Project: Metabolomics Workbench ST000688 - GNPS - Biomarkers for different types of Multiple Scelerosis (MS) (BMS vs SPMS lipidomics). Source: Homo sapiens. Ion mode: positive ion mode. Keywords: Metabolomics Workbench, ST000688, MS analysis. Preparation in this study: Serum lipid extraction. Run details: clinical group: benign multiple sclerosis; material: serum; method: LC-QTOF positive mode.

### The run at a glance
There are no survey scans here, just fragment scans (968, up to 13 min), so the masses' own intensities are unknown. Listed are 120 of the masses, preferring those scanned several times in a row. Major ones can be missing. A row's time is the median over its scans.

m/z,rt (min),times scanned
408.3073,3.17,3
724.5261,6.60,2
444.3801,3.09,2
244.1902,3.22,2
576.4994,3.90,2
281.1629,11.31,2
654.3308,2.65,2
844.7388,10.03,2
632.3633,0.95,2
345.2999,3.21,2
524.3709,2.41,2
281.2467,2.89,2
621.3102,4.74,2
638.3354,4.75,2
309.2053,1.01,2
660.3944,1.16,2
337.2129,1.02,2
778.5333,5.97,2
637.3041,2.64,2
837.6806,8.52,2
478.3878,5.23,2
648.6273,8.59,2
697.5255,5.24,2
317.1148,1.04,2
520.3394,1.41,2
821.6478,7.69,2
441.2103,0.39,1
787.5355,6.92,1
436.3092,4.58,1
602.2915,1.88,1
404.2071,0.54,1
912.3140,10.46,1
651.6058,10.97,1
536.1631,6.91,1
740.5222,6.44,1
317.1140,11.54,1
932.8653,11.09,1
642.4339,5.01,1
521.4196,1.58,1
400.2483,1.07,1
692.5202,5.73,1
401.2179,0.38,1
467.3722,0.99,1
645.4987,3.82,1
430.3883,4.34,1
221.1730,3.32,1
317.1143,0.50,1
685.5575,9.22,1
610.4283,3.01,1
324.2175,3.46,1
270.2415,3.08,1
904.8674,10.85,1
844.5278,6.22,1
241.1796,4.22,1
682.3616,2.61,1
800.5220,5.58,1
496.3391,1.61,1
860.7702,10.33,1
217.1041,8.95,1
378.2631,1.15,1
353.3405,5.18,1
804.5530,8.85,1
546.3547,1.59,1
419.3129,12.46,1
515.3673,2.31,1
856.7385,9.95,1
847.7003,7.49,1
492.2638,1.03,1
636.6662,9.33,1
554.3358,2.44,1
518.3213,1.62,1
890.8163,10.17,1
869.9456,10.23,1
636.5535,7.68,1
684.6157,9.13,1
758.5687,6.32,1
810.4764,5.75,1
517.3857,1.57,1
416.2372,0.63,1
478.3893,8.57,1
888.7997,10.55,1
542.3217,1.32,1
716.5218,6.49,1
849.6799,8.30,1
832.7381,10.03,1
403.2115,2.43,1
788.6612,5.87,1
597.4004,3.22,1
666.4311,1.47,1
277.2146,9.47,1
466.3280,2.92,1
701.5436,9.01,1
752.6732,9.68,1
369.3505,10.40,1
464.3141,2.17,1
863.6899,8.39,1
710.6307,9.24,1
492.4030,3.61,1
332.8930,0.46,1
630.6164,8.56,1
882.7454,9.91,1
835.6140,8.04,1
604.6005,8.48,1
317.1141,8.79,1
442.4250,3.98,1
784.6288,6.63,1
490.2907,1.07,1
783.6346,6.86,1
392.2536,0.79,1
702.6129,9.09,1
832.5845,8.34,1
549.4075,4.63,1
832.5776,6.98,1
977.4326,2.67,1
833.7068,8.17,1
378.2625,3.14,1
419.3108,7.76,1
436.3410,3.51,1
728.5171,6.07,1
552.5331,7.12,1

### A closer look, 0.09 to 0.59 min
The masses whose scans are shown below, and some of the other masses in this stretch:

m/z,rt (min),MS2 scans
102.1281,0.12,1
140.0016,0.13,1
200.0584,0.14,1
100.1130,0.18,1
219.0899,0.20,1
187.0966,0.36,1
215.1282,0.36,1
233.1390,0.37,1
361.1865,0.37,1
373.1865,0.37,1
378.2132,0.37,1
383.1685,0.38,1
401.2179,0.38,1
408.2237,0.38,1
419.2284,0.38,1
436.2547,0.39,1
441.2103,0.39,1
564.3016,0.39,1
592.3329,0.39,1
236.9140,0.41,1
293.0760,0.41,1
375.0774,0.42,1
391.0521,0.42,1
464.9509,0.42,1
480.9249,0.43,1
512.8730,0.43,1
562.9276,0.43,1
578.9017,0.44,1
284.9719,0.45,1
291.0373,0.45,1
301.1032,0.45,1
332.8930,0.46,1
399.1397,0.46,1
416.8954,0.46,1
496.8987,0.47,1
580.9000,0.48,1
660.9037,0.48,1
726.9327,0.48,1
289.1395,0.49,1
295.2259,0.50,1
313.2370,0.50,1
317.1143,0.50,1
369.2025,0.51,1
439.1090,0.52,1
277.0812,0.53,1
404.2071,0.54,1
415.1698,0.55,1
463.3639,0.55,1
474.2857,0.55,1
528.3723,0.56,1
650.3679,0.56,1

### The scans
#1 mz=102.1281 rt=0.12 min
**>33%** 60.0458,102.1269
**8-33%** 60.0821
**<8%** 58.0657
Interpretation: Ion formula probably C6H16N+.

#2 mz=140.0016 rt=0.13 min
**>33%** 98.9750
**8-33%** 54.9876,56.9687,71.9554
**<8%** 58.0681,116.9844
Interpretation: Likely inorganic or metal-containing ion. Confidence 0.80.

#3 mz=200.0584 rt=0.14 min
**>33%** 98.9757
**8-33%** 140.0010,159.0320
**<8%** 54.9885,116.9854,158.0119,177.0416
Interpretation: Likely calcium adduct ion: CaC7H14NO3+. Confidence 0.58.

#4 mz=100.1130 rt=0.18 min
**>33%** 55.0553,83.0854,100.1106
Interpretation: Mass differences fit NH3 to 83.0854, C2H7N to 55.0553. By mass alone: 83.0854 C6H11+.

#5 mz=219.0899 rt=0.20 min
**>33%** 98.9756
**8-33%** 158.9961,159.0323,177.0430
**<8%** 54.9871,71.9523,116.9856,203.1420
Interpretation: Likely metal adduct ion. Confidence 0.71.

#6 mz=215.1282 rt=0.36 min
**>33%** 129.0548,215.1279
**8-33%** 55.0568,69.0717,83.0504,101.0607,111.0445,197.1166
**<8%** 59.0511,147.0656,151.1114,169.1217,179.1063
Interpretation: Likely formula C11H18O4 ([M+H]+, ion C11H19O4+). Confidence 0.89.
Annotated peaks:
111.0445: C6H7O2+ loss of C5H12O2
129.0548: C6H9O3+ loss of C5H10O
147.0656: C6H11O4+ loss of C5H8
169.1217: C10H17O2+ loss of CH2O2
179.1063: C11H15O2+ loss of 2 H2O
197.1166: C11H17O3+ loss of H2O
215.1279: precursor
Ranked candidates for C11H18O4 [M+H]+:
3,3-dimethyl-1,5-dioxacycloundecane-6,11-dione, CC1(C)COC(=O)CCCCC(=O)OC1: 0.18
1,7-dioxacyclotridecane-8,13-dione, O=C1CCCCC(=O)OCCCCCO1: 0.15
other: 0.67

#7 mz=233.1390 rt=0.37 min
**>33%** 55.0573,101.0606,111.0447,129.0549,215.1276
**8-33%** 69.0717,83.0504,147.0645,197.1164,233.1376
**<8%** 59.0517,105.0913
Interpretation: Tentatively neopentyl glycol adipate, CC(C)(CO)COC(=O)CCCCC(=O)O (C11H20O5, [M+H]+). Confidence 0.50.
Annotated peaks:
101.0606: C5H9O2+ loss of C6H12O3
105.0913: C5H13O2+ loss of C6H8O3
111.0447: C6H7O2+
129.0549: C6H9O3+ loss of C5H12O2
147.0645: C6H11O4+ loss of C5H10O
197.1164: C11H17O3+ loss of 2 H2O
215.1276: C11H19O4+ loss of H2O
233.1376: precursor
Ranked candidates for C11H20O5 [M+H]+:
neopentyl glycol adipate, CC(C)(CO)COC(=O)CCCCC(=O)O: 0.50
6-(3-hydroxypentoxy)-6-oxohexanoic acid, CCC(O)CCOC(=O)CCCCC(=O)O: 0.04
other: 0.46

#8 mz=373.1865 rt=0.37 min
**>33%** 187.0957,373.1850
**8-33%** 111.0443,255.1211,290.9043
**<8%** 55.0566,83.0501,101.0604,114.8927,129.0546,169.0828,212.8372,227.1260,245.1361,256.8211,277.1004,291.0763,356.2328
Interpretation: The ion at 187.0957 would be the monomer if this is a proton-bound dimer. By mass alone: 111.0443 C6H7O2+, 101.0604 C5H9O2+, 83.0501 C5H7O+.

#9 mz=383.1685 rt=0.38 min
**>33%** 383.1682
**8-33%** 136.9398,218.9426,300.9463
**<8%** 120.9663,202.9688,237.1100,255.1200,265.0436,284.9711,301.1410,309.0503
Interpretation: Ion formula C17H28NaO8+; adduct and structure open. This ion alone may not settle the call.

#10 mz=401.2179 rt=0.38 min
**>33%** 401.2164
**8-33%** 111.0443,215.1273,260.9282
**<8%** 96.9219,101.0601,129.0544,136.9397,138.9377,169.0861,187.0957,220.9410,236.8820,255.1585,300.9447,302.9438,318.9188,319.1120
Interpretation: Likely formula C20H32O8 ([M+H]+, ion C20H33O8+).

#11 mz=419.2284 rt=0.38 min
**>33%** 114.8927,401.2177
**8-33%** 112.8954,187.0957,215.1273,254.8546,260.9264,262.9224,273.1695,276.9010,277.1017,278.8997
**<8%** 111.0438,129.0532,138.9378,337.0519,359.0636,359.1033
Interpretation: Mass differences fit H2O to 401.2177, C6H10O4 to 273.1695.

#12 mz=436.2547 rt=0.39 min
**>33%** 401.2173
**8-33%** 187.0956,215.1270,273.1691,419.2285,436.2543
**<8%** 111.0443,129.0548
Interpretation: Mass differences fit NH3 to 419.2285, H2O + NH3 to 401.2173. Candidate ion formulas, none certain: C20H38NO9+ 0.71. If right, neutral C20H34O9, [M+NH4]+. If C20H38NO9+: peaks explained: 419.2285 C20H35O9+, 401.2173 C20H33O8+, 273.1691 C14H25O5+, 215.1270 C11H19O4+, 187.0956 C9H15O4+, 129.0548 C6H9O3+, 111.0443 C6H7O2+.

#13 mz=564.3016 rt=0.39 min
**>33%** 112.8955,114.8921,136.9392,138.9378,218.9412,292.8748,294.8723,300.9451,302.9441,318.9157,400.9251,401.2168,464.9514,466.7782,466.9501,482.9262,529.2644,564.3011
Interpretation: Mass differences fit H2O + NH3 to 529.2644.

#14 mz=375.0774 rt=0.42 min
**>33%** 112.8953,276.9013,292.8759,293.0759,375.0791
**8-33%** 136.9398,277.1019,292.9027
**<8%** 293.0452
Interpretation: Likely inorganic or metal-containing ion. Confidence 0.80.

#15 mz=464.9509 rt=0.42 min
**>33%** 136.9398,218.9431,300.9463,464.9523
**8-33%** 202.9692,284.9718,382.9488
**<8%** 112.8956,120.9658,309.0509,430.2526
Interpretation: Likely inorganic or metal-containing ion. Confidence 0.80.

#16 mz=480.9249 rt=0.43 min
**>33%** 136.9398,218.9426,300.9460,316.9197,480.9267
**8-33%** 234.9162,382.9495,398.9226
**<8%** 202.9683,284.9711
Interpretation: Likely inorganic or metal-containing ion. Confidence 0.80.

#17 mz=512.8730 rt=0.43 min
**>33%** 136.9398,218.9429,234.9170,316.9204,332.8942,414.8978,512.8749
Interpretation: Likely inorganic or metal-containing ion. Confidence 0.80.

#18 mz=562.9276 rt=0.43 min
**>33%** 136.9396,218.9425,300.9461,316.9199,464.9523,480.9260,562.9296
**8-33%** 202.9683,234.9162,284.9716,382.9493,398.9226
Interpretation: Likely inorganic or metal-containing ion. Confidence 0.80.

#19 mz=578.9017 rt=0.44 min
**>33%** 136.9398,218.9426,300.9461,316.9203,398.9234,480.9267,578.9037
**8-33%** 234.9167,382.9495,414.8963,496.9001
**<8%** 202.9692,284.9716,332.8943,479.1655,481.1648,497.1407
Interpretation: Likely inorganic or metal-containing ion. Confidence 0.80.

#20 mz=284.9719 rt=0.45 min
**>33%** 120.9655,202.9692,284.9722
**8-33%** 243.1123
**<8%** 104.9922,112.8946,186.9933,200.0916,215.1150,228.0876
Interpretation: Likely salt cluster ion: C6H9O6Na3K+. Confidence 0.97.

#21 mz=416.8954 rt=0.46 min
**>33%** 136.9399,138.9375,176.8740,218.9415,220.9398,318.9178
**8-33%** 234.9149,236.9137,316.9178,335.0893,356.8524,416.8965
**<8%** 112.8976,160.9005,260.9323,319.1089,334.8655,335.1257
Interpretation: Likely inorganic or metal-containing ion. Confidence 0.80.

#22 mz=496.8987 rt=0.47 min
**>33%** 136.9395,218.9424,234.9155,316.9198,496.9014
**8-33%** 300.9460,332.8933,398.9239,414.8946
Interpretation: Likely inorganic or metal-containing ion. Confidence 0.80.

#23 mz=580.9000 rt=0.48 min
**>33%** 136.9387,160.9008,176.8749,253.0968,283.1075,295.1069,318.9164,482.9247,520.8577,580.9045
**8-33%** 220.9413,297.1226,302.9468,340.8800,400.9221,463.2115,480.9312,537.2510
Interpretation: Likely inorganic or metal-containing ion. Confidence 0.80.

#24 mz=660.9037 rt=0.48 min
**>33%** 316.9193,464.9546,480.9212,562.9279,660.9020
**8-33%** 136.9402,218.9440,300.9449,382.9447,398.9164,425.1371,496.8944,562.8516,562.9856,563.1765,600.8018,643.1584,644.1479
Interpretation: Likely inorganic or metal-containing ion. Confidence 0.80.

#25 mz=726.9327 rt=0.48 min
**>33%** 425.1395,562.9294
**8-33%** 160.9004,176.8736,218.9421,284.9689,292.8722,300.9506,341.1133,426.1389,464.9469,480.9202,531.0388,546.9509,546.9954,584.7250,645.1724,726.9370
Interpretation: Likely salt cluster ion: C14H24O18PNa6K2+. This scan alone may not settle the call. Confidence 0.88.

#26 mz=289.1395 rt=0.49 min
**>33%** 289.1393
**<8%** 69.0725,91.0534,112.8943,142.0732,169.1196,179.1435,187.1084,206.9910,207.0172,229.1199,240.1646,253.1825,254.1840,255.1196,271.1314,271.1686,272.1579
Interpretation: Mass differences fit C2H4O2 to 229.1199. By mass alone: 91.0534 C7H7+. Often a marker: 91.0534 (benzyl or tropylium); isomers are possible.

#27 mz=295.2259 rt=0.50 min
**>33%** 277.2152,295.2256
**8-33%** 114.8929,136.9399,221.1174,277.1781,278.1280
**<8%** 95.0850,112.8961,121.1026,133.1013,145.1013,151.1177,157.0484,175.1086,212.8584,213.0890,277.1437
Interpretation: Ion formula C18H31O3+; adduct and structure open.

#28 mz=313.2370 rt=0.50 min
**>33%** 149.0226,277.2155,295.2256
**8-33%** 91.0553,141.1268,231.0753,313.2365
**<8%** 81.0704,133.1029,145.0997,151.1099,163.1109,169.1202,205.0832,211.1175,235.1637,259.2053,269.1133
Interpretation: Likely formula C18H32O4 ([M+H]+, ion C18H33O4+). Confidence 0.84.
Annotated peaks:
81.0704: C6H9+
141.1268: C9H17O+ loss of C9H16O3
163.1109: C11H15O+
259.2053: C18H27O+ loss of 3 H2O
277.2155: C18H29O2+ loss of 2 H2O
295.2256: C18H31O3+ loss of H2O
313.2365: precursor

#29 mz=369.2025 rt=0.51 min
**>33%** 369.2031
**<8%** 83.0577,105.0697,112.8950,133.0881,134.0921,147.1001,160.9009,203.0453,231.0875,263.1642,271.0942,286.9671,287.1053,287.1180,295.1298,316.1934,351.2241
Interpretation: Ion formula probably C21H30NaO4+.

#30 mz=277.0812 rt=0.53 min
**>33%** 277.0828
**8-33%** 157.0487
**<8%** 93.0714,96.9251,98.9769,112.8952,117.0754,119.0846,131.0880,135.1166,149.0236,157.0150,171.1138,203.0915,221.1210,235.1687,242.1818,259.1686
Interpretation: Unknown.

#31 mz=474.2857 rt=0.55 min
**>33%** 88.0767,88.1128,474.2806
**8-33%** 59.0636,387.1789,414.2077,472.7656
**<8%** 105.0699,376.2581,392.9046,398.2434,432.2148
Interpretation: By mass alone: 88.1128 C5H14N+, 88.0767 C4H10NO+. Candidate ion formulas, none certain: C27H40NO6+ 0.19.

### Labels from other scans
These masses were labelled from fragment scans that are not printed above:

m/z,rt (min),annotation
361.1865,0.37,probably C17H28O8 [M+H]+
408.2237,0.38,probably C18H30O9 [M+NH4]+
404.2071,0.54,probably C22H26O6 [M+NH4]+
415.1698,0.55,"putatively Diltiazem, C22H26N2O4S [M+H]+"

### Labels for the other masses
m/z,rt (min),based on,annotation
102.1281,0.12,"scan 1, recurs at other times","tentatively C6H16N+ (perhaps background, or a peak's tail)"
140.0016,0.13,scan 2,probably an inorganic or metal-containing ion
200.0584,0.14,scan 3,probably a calcium adduct ion
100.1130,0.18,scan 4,unknown
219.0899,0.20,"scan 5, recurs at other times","probably a metal adduct ion (perhaps background, or a peak's tail)"
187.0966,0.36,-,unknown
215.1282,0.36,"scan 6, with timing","probably [M+H-H2O]+ of the molecule that gives 233.1390 (tentatively neopentyl glycol adipate), usually a lab contaminant"
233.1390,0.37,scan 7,"tentatively neopentyl glycol adipate, C11H20O5 [M+H]+, usually a lab contaminant"
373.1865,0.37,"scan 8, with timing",probably [M+H-H2O]+ of the molecule that gives 408.2237 (C18H30O9)
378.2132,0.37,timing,probably [M+NH4]+ of the molecule that gives 361.1865 (C17H28O8)
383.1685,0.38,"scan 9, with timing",probably [M+Na]+ of the molecule that gives 361.1865 (C17H28O8)
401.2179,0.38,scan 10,probably C20H32O8 [M+H]+
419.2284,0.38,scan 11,unknown
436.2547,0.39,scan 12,unknown
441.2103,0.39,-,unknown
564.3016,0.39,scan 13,unknown
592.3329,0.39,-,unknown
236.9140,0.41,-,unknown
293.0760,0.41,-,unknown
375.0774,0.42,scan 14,probably an inorganic or metal-containing ion
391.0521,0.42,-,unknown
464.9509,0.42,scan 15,probably an inorganic or metal-containing ion
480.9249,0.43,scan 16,probably an inorganic or metal-containing ion
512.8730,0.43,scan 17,probably an inorganic or metal-containing ion
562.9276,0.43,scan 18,probably an inorganic or metal-containing ion
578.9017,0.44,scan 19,probably an inorganic or metal-containing ion
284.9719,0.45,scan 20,probably a salt cluster ion
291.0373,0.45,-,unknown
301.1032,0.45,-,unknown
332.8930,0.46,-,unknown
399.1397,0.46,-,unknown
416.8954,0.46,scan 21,probably an inorganic or metal-containing ion
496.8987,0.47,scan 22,probably an inorganic or metal-containing ion
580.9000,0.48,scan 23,probably an inorganic or metal-containing ion
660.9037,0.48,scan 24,probably an inorganic or metal-containing ion
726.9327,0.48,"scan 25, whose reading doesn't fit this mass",unknown
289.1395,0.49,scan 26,unknown
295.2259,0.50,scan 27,probably C18H31O3+
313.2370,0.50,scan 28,probably C18H32O4 [M+H]+
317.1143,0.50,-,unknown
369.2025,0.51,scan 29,tentatively C21H30NaO4+
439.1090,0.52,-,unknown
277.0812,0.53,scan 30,unknown
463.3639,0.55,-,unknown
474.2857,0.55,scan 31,unknown
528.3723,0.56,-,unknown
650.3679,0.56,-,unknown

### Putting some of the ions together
- At 0.37 min, 2 masses probably come from one molecule, tentatively neopentyl glycol adipate (C11H20O5), usually a lab contaminant: 233.1390 [M+H]+ and 215.1282 [M+H-H2O]+.
- At 0.37 min, 3 masses probably come from one molecule, C17H28O8: 361.1865 [M+H]+, 383.1685 [M+Na]+ and 378.2132 [M+NH4]+.
- At 0.38 min, 2 masses probably come from one molecule, C18H30O9: 408.2237 [M+NH4]+ and 373.1865 [M+H-H2O]+.